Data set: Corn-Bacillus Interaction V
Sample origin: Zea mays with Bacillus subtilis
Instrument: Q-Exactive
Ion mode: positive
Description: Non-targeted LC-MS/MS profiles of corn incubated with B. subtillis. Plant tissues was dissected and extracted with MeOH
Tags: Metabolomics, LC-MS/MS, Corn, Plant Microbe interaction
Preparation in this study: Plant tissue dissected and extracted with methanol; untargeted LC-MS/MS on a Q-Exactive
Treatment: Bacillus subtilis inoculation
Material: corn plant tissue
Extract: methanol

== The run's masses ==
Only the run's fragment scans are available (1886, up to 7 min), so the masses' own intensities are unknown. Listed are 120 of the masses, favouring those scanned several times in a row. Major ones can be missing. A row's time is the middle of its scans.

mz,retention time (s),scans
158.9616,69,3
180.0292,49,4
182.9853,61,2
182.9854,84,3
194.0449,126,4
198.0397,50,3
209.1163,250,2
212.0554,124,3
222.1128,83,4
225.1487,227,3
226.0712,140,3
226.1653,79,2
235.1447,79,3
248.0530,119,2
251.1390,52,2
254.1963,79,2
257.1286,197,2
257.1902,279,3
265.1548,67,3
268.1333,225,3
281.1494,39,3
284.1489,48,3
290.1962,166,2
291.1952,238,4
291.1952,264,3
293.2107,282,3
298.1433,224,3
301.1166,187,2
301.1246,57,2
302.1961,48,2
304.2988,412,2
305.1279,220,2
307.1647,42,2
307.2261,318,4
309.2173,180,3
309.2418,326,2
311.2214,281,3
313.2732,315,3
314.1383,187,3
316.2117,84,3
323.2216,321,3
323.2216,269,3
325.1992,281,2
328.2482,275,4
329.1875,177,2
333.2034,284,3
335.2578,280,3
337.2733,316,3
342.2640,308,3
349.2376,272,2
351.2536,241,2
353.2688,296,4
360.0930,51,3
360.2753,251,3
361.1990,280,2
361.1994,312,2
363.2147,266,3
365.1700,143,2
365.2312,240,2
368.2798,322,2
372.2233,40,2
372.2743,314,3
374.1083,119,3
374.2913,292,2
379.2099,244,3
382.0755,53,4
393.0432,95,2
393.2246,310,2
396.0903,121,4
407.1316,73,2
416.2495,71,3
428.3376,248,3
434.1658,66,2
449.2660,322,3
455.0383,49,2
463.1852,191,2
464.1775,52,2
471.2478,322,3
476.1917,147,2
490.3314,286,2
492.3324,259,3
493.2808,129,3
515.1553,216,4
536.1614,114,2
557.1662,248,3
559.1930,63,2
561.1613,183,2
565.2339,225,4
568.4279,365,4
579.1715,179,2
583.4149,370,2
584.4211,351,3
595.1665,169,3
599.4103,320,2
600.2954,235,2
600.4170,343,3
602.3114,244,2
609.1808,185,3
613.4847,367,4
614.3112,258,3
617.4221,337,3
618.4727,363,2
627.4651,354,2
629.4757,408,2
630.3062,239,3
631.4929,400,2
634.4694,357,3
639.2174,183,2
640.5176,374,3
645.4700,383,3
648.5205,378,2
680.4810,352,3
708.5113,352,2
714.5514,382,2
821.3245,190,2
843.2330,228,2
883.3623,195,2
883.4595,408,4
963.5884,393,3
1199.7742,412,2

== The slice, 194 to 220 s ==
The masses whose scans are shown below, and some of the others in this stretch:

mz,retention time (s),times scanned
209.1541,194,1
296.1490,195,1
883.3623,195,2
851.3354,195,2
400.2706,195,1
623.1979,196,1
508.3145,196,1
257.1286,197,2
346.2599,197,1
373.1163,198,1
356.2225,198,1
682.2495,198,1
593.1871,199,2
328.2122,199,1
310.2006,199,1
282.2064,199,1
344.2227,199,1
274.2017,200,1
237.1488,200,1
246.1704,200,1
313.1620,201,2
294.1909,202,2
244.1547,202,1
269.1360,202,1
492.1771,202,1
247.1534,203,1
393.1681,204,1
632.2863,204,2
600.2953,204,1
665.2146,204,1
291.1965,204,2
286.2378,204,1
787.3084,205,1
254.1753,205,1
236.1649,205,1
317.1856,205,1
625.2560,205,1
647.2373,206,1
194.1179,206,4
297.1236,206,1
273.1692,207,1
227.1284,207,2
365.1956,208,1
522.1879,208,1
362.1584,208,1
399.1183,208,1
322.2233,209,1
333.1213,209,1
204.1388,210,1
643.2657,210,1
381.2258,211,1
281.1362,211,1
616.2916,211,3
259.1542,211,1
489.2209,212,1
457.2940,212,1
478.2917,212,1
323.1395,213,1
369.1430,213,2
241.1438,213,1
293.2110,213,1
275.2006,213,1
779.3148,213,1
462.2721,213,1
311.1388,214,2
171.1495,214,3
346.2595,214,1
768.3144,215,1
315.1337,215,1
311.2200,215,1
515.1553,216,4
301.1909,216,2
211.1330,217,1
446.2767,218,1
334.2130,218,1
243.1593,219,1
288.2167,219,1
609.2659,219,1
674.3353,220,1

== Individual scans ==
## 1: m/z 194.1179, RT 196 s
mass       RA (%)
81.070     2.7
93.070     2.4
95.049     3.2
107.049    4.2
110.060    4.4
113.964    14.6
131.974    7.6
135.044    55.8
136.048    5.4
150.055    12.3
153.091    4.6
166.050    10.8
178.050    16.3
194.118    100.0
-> Ion C11H16NO2+, likely [M+H]+ of C11H15NO2; structure open. Estimated probability 0.72.
Peak assignments: 194.118 C11H16NO2+ precursor; 153.091 C9H13O2+; 150.055 C8H8NO2+; 135.044 C8H7O2+; 110.060 C6H8NO+; 107.049 C7H7O+; 95.049 C6H7O+; 93.070 C7H9+; 81.070 C6H9+

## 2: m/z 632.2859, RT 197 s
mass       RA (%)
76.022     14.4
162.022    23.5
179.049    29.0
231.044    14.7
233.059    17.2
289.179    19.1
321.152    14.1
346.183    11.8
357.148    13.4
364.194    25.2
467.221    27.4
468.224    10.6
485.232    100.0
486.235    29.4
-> Ion C28H46N3O11S+, likely [M+H]+ of C28H45N3O11S; structure open. Estimated probability 0.78. Likely class: Carboxylic acids and derivatives. A better scan would help confirm this.
Peak assignments: 485.232 C23H37N2O7S+; 467.221 C23H35N2O6S+; 364.194 C20H30NO3S+; 357.148 C16H25N2O5S+; 321.152 C18H25O3S+; 289.179 C18H25O3+; 162.022 C5H8NO3S+; 76.022 C2H6NS+

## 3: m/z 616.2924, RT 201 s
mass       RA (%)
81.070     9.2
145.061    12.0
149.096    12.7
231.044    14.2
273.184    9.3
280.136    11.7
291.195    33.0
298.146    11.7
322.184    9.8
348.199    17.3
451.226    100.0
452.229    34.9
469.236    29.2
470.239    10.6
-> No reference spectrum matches. No confident formula. By mass alone: 149.096 C10H13O+, 145.061 C5H9N2O3+, 81.070 C6H9+.

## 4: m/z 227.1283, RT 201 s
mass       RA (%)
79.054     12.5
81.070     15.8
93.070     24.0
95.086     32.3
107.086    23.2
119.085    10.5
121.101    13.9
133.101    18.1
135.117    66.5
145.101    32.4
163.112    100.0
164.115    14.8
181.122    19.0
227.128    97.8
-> Composition C12H19O4+; not identified further. Estimated probability 1.00.
Peak assignments: 227.128 C12H19O4+ precursor; 181.122 C11H17O2+; 163.112 C11H15O+; 145.101 C11H13+; 135.117 C10H15+; 133.101 C10H13+; 119.085 C9H11+; 107.086 C8H11+; 95.086 C7H11+; 93.070 C7H9+; 81.070 C6H9+; 79.054 C6H7+

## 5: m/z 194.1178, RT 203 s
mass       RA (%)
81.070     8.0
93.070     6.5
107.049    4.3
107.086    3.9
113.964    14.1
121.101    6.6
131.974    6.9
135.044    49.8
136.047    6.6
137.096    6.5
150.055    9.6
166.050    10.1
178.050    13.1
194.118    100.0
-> Ion C11H16NO2+, likely [M+H]+ of C11H15NO2; structure open. Estimated probability 0.70.
Peak assignments: 194.118 C11H16NO2+ precursor; 150.055 C8H8NO2+; 137.096 C9H13O+; 135.044 C8H7O2+; 107.086 C8H11+; 107.049 C7H7O+; 93.070 C7H9+; 81.070 C6H9+

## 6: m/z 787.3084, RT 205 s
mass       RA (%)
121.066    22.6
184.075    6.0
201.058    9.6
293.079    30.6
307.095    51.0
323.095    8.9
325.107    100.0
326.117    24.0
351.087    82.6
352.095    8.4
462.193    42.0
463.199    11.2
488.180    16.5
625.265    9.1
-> Ion C42H47N2O13+, likely [M+H]+ of C42H46N2O13; structure open. Estimated probability 0.96. Likely class: 2-arylbenzofuran flavonoids.
Peak assignments: 625.265 C34H41O11+; 488.180 C24H28N2O9+•; 462.193 C27H28NO6+; 352.095 C23H14NO3+; 326.117 C22H16NO2+; 325.107 C19H17O5+; 323.095 C7H19N2O12+; 307.095 C19H15O4+; 184.075 C12H10NO+

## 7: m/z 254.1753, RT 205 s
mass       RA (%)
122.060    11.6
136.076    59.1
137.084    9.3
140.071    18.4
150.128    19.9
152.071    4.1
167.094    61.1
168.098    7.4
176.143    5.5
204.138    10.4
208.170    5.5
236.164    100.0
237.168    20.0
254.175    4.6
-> Ion C14H24NO3+, likely [M+H]+ of C14H23NO3; structure open. Estimated probability 0.95.
Peak assignments: 254.175 C14H24NO3+ precursor; 236.164 C14H22NO2+; 208.170 C13H22NO+; 204.138 C13H18NO+; 176.143 C12H18N+; 167.094 C9H13NO2+•; 152.071 C8H10NO2+; 150.128 C10H16N+; 140.071 C7H10NO2+; 136.076 C8H10NO+; 122.060 C7H8NO+

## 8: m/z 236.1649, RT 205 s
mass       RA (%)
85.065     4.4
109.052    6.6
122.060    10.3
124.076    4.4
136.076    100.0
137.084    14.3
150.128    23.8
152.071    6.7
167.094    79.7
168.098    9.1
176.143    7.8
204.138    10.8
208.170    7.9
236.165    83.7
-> Appears at about the same time as scan 7, and together they fit one molecule, C14H23NO3, as [M+H]+ there and [M+H-H2O]+ here. So this ion is probably C14H22NO2+.
Peak assignments: 236.165 C14H22NO2+ precursor; 208.170 C13H22NO+; 204.138 C13H18NO+; 176.143 C12H18N+; 167.094 C9H13NO2+•; 152.071 C8H10NO2+; 150.128 C10H16N+; 137.084 C8H11NO+•; 136.076 C8H10NO+; 124.076 C7H10NO+; 122.060 C7H8NO+; 85.065 C5H9O+

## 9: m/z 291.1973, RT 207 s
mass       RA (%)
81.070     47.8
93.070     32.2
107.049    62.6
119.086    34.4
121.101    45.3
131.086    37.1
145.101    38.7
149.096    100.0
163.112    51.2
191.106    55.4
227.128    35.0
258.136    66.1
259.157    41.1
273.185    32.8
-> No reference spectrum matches. No confident formula. By mass alone: 163.112 C11H15O+, 149.096 C10H13O+, 145.101 C11H13+, 131.086 C10H11+, 119.086 C9H11+, 107.049 C7H7O+, 93.070 C7H9+, 81.070 C6H9+.

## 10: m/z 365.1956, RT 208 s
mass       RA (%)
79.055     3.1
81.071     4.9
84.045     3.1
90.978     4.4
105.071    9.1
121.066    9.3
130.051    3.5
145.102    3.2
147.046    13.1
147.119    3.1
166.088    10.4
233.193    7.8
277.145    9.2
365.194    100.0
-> Best ion formula, uncertain: C20H29O6+.

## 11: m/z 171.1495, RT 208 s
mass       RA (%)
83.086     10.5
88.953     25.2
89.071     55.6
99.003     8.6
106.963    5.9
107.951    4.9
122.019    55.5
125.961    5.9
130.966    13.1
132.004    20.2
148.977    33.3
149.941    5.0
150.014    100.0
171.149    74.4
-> Best ion formula, uncertain: C9H19N2O+. This spectrum alone may not be enough to confirm it. Much of the strong signal is not assigned to this ion.

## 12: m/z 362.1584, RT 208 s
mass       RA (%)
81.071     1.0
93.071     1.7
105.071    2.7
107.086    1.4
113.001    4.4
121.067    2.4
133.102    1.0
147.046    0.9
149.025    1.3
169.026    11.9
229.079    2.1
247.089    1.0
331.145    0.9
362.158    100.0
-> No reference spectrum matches. No confident formula. By mass alone: 93.071 C7H9+, 81.071 C6H9+.

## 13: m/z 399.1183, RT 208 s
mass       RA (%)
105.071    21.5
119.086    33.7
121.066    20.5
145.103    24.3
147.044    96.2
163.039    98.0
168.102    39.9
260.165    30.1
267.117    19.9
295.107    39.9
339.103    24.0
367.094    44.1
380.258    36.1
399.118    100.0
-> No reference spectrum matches. No confident formula. By mass alone: 119.086 C9H11+.

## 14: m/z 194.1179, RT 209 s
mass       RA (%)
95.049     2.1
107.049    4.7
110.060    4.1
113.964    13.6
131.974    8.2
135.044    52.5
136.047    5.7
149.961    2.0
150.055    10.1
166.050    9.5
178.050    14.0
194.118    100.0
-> Ion C11H16NO2+, likely [M+H]+ of C11H15NO2; structure open. Estimated probability 0.73.
Peak assignments: 194.118 C11H16NO2+ precursor; 150.055 C8H8NO2+; 135.044 C8H7O2+; 110.060 C6H8NO+; 107.049 C7H7O+; 95.049 C6H7O+

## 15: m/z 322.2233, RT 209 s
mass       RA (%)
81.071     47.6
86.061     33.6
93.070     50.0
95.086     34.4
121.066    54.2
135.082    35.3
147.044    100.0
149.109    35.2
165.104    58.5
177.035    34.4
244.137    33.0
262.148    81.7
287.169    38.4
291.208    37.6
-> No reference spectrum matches. No confident formula. By mass alone: 95.086 C7H11+, 93.070 C7H9+, 86.061 C4H8NO+.

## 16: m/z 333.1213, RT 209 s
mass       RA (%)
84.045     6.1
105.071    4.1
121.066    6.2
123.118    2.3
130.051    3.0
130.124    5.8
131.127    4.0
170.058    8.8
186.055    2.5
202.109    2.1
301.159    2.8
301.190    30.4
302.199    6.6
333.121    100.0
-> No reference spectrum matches. No confident formula. By mass alone: 130.051 C5H8NO3+, 105.071 C8H9+.

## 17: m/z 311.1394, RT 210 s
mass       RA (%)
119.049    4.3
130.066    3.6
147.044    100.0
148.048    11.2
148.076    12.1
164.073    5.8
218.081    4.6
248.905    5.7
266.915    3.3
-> Best ion formula, uncertain: C18H19N2O3+. Estimated probability 0.54.
Peak assignments: 218.081 C12H12NO3+; 148.076 C9H10NO+; 147.044 C9H7O2+; 119.049 C8H7O+

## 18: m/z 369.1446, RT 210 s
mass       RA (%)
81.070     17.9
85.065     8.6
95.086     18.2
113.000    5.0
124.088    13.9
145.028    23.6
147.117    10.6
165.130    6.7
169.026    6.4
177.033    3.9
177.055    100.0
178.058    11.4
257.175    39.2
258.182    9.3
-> Best ion formula, uncertain: C20H21N2O5+. Estimated probability 0.59.
Peak assignments: 177.055 C10H9O3+; 147.117 C11H15+; 145.028 C9H5O2+; 95.086 C7H11+; 85.065 C5H9O+; 81.070 C6H9+

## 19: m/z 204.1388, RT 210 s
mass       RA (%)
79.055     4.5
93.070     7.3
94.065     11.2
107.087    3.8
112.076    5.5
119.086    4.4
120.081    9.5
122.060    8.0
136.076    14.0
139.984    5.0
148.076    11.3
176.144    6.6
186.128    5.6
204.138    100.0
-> Best ion formula, uncertain: C13H18NO+. Another ion of the same compound would help confirm this. Estimated probability 0.64.
Peak assignments: 204.138 C13H18NO+ precursor; 186.128 C13H16N+; 176.144 C12H18N+; 148.076 C9H10NO+; 136.076 C8H10NO+; 122.060 C7H8NO+; 120.081 C8H10N+; 119.086 C9H11+; 112.076 C6H10NO+; 94.065 C6H8N+; 93.070 C7H9+; 79.055 C6H7+

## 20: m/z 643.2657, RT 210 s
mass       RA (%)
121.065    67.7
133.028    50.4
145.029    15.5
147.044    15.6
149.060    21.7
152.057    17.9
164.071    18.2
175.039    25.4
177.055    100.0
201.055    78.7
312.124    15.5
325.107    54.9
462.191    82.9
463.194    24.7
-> [M+H]+ of C36H38N2O9; best candidate, uncertain: Cannabisin E, COc1cc(C(O)C(Oc2ccc(C=CC(=O)NCCc3ccc(O)cc3)cc2OC)C(=O)NCCc2ccc(O)cc2)ccc1O. Estimated probability 0.59.
Peak assignments: 462.191 C27H28NO6+; 325.107 C19H17O5+; 312.124 C18H18NO4+; 201.055 C12H9O3+; 177.055 C10H9O3+; 175.039 C10H7O3+; 164.071 C9H10NO2+; 149.060 C9H9O2+; 147.044 C9H7O2+; 145.029 C9H5O2+; 133.028 C8H5O2+; 121.065 C8H9O+
Chance of each structure for C36H38N2O9 [M+H]+: Cannabisin E, COc1cc(C(O)C(Oc2ccc(C=CC(=O)NCCc3ccc(O)cc3)cc2OC)C(=O)NCCc2ccc(O)cc2)ccc1O: 59%; COc1cc(C=CC(=O)NCCc2ccc(O)cc2)cc(OC(C(=O)NCCc2ccc(O)cc2)C(O)c2ccc(O)c(OC)c2)c1: 11%; something else: 30%

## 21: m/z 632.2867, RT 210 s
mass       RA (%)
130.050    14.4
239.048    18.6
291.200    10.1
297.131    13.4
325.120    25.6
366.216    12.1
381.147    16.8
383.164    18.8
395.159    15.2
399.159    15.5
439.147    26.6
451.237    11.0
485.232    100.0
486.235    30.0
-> Best ion formula, uncertain: C28H46N3O11S+. A better scan would help confirm this. Estimated probability 0.79.
Peak assignments: 485.232 C23H37N2O7S+; 451.237 C21H39O8S+; 439.147 C20H25NO10+•; 383.164 C18H27N2O5S+; 381.147 C18H25N2O5S+; 325.120 C15H21N2O4S+; 297.131 C19H21OS+; 291.200 C15H31O3S+; 130.050 C5H8NO3+

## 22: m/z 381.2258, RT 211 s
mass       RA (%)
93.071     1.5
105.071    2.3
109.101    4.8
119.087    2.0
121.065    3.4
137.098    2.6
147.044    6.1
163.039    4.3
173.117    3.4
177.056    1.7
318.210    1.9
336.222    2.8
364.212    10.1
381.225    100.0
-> Best ion formula, uncertain: C21H33O6+. A better scan would help confirm this. Estimated probability 0.73.
Peak assignments: 381.225 C21H33O6+ precursor; 173.117 C9H17O3+; 163.039 C9H7O3+; 147.044 C9H7O2+; 121.065 C8H9O+; 109.101 C8H13+; 105.071 C8H9+; 93.071 C7H9+

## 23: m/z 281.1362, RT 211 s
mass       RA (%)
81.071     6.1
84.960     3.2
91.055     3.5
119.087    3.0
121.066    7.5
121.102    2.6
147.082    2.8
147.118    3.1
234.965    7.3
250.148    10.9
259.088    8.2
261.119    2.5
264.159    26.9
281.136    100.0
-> Composition C13H22NaO5+; not identified further. A better scan would help confirm this.

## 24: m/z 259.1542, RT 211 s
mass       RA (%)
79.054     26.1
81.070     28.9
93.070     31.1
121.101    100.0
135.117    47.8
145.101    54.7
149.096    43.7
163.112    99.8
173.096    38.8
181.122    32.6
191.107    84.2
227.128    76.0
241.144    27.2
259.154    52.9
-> Ion C13H23O5+, likely [M+H]+ of C13H22O5; structure open. Estimated probability 0.99.
Peak assignments: 259.154 C13H23O5+ precursor; 241.144 C13H21O4+; 227.128 C12H19O4+; 191.107 C12H15O2+; 181.122 C11H17O2+; 173.096 C12H13O+; 163.112 C11H15O+; 149.096 C10H13O+; 145.101 C11H13+; 135.117 C10H15+; 93.070 C7H9+; 81.070 C6H9+; 79.054 C6H7+

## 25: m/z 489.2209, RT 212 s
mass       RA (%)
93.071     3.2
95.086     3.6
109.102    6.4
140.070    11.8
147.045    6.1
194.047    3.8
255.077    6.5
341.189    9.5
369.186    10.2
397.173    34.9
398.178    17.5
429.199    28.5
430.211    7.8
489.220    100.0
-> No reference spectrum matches. No confident formula. Precursor loses C2H4O2 to 429.199. By mass alone: 109.102 C8H13+, 95.086 C7H11+, 93.071 C7H9+.

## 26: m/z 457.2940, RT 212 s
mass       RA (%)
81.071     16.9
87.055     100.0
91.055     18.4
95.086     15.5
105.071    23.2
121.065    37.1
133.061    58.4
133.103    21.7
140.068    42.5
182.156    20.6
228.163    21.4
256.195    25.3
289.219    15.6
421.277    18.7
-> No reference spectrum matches. No confident formula. By mass alone: 95.086 C7H11+, 91.055 C7H7+, 87.055 C3H7N2O+, 81.071 C6H9+.

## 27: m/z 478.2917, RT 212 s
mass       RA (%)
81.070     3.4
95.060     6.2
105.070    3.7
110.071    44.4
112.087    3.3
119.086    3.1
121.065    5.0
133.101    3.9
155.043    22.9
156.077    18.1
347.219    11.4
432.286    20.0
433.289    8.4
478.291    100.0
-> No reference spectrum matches. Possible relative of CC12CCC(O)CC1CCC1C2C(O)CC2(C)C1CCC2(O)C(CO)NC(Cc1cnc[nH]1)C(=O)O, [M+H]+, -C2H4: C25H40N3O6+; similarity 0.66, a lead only. Ranked ion formulas (unconfirmed): C25H40N3O6+, score 0.68. Top candidate: [M+H]+ of C25H39N3O6. If C25H40N3O6+: peaks explained: 432.286 C24H38N3O4+, 347.219 C16H31N2O6+, 156.077 C6H10N3O2+, 133.101 C10H13+, 121.065 C8H9O+, 119.086 C9H11+, 112.087 C5H10N3+, 110.071 C5H8N3+, 105.070 C8H9+, 95.060 C5H7N2+, 81.070 C6H9+. Precursor loses CH2O2 to 432.286.

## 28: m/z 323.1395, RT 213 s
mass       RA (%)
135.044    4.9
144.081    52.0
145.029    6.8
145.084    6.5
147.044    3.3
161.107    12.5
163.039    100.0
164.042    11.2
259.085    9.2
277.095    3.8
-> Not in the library, but it fragments like N-Caffeoyltryptophan (O=C(C=Cc1ccc(O)c(O)c1)NC(Cc1c[nH]c2ccccc12)C(=O)O) offset by -43.9898 = -CO2. Likely C19H18N2O3, observed as [M+H]+. The formula is firmer than the structure.
Peak assignments: 163.039 C9H7O3+; 161.107 C10H13N2+; 145.029 C9H5O2+; 144.081 C10H10N+; 135.044 C8H7O2+

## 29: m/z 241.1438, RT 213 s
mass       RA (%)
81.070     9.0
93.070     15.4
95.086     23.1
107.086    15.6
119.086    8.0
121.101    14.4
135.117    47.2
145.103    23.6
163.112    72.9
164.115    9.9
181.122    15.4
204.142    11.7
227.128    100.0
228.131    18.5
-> Elutes with scan 24, and the two masses fit one molecule, C13H22O5, as [M+H]+ there and [M+H-H2O]+ here. So this ion is probably C13H21O4+.
Peak assignments: 227.128 C12H19O4+; 181.122 C11H17O2+; 163.112 C11H15O+; 135.117 C10H15+; 119.086 C9H11+; 107.086 C8H11+; 95.086 C7H11+; 93.070 C7H9+; 81.070 C6H9+

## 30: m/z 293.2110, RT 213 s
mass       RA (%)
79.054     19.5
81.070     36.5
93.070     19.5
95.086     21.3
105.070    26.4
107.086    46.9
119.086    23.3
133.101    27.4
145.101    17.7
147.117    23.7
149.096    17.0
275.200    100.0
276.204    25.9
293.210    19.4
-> Composition C18H29O3+; not identified further. Estimated probability 1.00. Likely class: Fatty Acyls.
Peak assignments: 293.210 C18H29O3+ precursor; 275.200 C18H27O2+; 149.096 C10H13O+; 147.117 C11H15+; 145.101 C11H13+; 133.101 C10H13+; 119.086 C9H11+; 107.086 C8H11+; 105.070 C8H9+; 95.086 C7H11+; 93.070 C7H9+; 81.070 C6H9+; 79.054 C6H7+

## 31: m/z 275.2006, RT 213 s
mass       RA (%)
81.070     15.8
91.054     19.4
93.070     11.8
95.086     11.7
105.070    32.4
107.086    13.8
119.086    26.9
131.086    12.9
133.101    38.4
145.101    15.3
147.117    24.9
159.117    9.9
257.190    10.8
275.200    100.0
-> Composition C18H27O2+; not identified further. Estimated probability 1.00. Likely class: Fatty Acyls.
Peak assignments: 275.200 C18H27O2+ precursor; 257.190 C18H25O+; 159.117 C12H15+; 147.117 C11H15+; 145.101 C11H13+; 133.101 C10H13+; 131.086 C10H11+; 119.086 C9H11+; 107.086 C8H11+; 105.070 C8H9+; 95.086 C7H11+; 93.070 C7H9+; 91.054 C7H7+; 81.070 C6H9+

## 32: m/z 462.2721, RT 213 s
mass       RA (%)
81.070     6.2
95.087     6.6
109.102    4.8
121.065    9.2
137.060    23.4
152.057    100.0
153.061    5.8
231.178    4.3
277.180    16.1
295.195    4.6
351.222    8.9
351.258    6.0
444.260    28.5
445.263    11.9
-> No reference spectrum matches. No confident formula. Precursor loses H2O to 444.260. By mass alone: 121.065 C8H9O+, 81.070 C6H9+.

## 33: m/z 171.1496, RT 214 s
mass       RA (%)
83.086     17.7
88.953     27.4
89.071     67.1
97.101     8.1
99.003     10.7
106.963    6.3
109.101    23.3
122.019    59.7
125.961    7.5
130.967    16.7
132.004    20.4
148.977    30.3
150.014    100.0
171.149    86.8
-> Best ion formula, uncertain: C9H19N2O+. This spectrum alone may not be enough to confirm it. Much of the strong signal is not assigned to this ion.

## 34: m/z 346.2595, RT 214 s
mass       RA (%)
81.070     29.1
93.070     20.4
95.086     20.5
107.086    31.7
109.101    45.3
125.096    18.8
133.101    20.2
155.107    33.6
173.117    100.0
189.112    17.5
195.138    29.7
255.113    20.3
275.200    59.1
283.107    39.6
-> Ion C18H36NO5+, likely [M+NH4]+ of C18H32O5; structure open. Estimated probability 0.97. Likely class: Fatty Acyls.
Peak assignments: 275.200 C18H27O2+; 189.112 C9H17O4+; 173.117 C9H17O3+; 155.107 C9H15O2+; 133.101 C10H13+; 125.096 C8H13O+; 109.101 C8H13+; 107.086 C8H11+; 95.086 C7H11+; 93.070 C7H9+; 81.070 C6H9+

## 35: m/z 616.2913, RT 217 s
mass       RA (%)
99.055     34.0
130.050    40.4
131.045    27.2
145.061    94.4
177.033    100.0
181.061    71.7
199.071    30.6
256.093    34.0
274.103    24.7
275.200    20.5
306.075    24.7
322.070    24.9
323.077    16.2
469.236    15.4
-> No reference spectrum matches. No confident formula. By mass alone: 145.061 C5H9N2O3+, 130.050 C5H8NO3+, 99.055 C4H7N2O+.

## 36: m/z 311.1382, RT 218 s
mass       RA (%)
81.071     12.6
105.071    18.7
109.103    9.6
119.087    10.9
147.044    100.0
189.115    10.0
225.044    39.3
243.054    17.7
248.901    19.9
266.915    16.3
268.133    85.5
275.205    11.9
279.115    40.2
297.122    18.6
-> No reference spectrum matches. No confident formula. Precursor loses HNCO to 268.133.

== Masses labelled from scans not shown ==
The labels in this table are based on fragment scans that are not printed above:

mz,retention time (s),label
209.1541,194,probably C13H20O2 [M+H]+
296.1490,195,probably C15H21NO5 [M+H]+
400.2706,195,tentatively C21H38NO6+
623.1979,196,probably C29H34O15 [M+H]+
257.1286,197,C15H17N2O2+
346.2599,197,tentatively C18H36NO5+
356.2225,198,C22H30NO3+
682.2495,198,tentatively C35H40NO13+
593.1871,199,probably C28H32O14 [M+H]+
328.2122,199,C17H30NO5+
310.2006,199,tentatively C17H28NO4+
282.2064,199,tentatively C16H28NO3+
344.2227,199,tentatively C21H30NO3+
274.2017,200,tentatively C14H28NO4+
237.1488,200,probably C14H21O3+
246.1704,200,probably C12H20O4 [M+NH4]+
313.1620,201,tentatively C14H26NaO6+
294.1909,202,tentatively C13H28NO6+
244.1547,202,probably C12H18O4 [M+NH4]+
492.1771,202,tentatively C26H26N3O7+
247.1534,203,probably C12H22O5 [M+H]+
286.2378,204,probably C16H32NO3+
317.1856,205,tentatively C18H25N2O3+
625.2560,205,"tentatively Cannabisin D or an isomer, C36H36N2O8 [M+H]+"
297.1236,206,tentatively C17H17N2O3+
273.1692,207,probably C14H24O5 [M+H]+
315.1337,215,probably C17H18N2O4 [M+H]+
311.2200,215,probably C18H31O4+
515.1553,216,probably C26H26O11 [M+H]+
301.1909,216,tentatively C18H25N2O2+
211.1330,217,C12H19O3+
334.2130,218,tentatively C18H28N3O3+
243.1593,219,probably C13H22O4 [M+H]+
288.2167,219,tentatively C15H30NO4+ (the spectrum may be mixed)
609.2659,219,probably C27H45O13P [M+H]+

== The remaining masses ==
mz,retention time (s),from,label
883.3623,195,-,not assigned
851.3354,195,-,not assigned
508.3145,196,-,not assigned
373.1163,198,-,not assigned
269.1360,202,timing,probably [M+Na]+ of the molecule that gives 247.1534 (C12H22O5)
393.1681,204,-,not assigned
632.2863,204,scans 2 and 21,probably C28H45N3O11S [M+H]+
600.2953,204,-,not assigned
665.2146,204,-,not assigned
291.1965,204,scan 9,not assigned
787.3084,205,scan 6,probably C42H46N2O13 [M+H]+
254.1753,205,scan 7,probably C14H23NO3 [M+H]+
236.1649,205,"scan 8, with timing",probably [M+H-H2O]+ of the molecule that gives 254.1753 (C14H23NO3)
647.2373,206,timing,probably [M+Na]+ of the molecule that gives 625.2560 (tentatively Cannabisin D or an isomer)
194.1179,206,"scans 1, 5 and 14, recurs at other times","probably C11H15NO2 [M+H]+ (perhaps background, or a peak's tail)"
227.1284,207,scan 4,C12H19O4+
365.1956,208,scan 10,tentatively C20H29O6+
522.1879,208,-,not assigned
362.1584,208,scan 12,not assigned
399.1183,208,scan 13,not assigned
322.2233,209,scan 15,not assigned
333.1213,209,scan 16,not assigned
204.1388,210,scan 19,tentatively C13H18NO+
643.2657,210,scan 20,"tentatively Cannabisin E, C36H38N2O9 [M+H]+"
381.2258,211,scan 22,tentatively C21H33O6+
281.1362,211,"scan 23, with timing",probably [M+Na]+ of the molecule that gives 259.1542 (C13H22O5)
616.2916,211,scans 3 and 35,not assigned
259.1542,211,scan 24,probably C13H22O5 [M+H]+
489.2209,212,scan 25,not assigned
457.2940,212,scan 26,not assigned
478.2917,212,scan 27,not assigned
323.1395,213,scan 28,probably C19H18N2O3 [M+H]+
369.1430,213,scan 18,tentatively C20H21N2O5+
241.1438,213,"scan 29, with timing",probably [M+H-H2O]+ of the molecule that gives 259.1542 (C13H22O5)
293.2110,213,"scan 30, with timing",probably [M+H-2H2O]+ of the molecule that gives 346.2595 (C18H32O5)
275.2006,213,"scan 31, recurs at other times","C18H27O2+ (perhaps background, or a peak's tail)"
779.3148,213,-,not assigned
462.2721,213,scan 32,not assigned
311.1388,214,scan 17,tentatively C18H19N2O3+
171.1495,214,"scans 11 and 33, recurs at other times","tentatively C9H19N2O+ (the spectrum may be mixed) (perhaps background, or a peak's tail)"
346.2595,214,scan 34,probably C18H32O5 [M+NH4]+
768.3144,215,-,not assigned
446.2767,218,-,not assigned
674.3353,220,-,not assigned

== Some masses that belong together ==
- At 203 s, 2 masses probably come from one molecule, C12H22O5: 247.1534 [M+H]+ and 269.1360 [M+Na]+.
- At 205 s, 2 masses probably come from one molecule, C14H23NO3: 254.1753 [M+H]+ and 236.1649 [M+H-H2O]+.
- At 205 s, 2 masses probably come from one molecule, tentatively Cannabisin D or an isomer (C36H36N2O8): 625.2560 [M+H]+ and 647.2373 [M+Na]+.
- At 211 s, 3 masses probably come from one molecule, C13H22O5: 259.1542 [M+H]+, 281.1362 [M+Na]+ and 241.1438 [M+H-H2O]+.
- At 214 s, 2 masses probably come from one molecule, C18H32O5: 346.2595 [M+NH4]+ and 293.2110 [M+H-2H2O]+.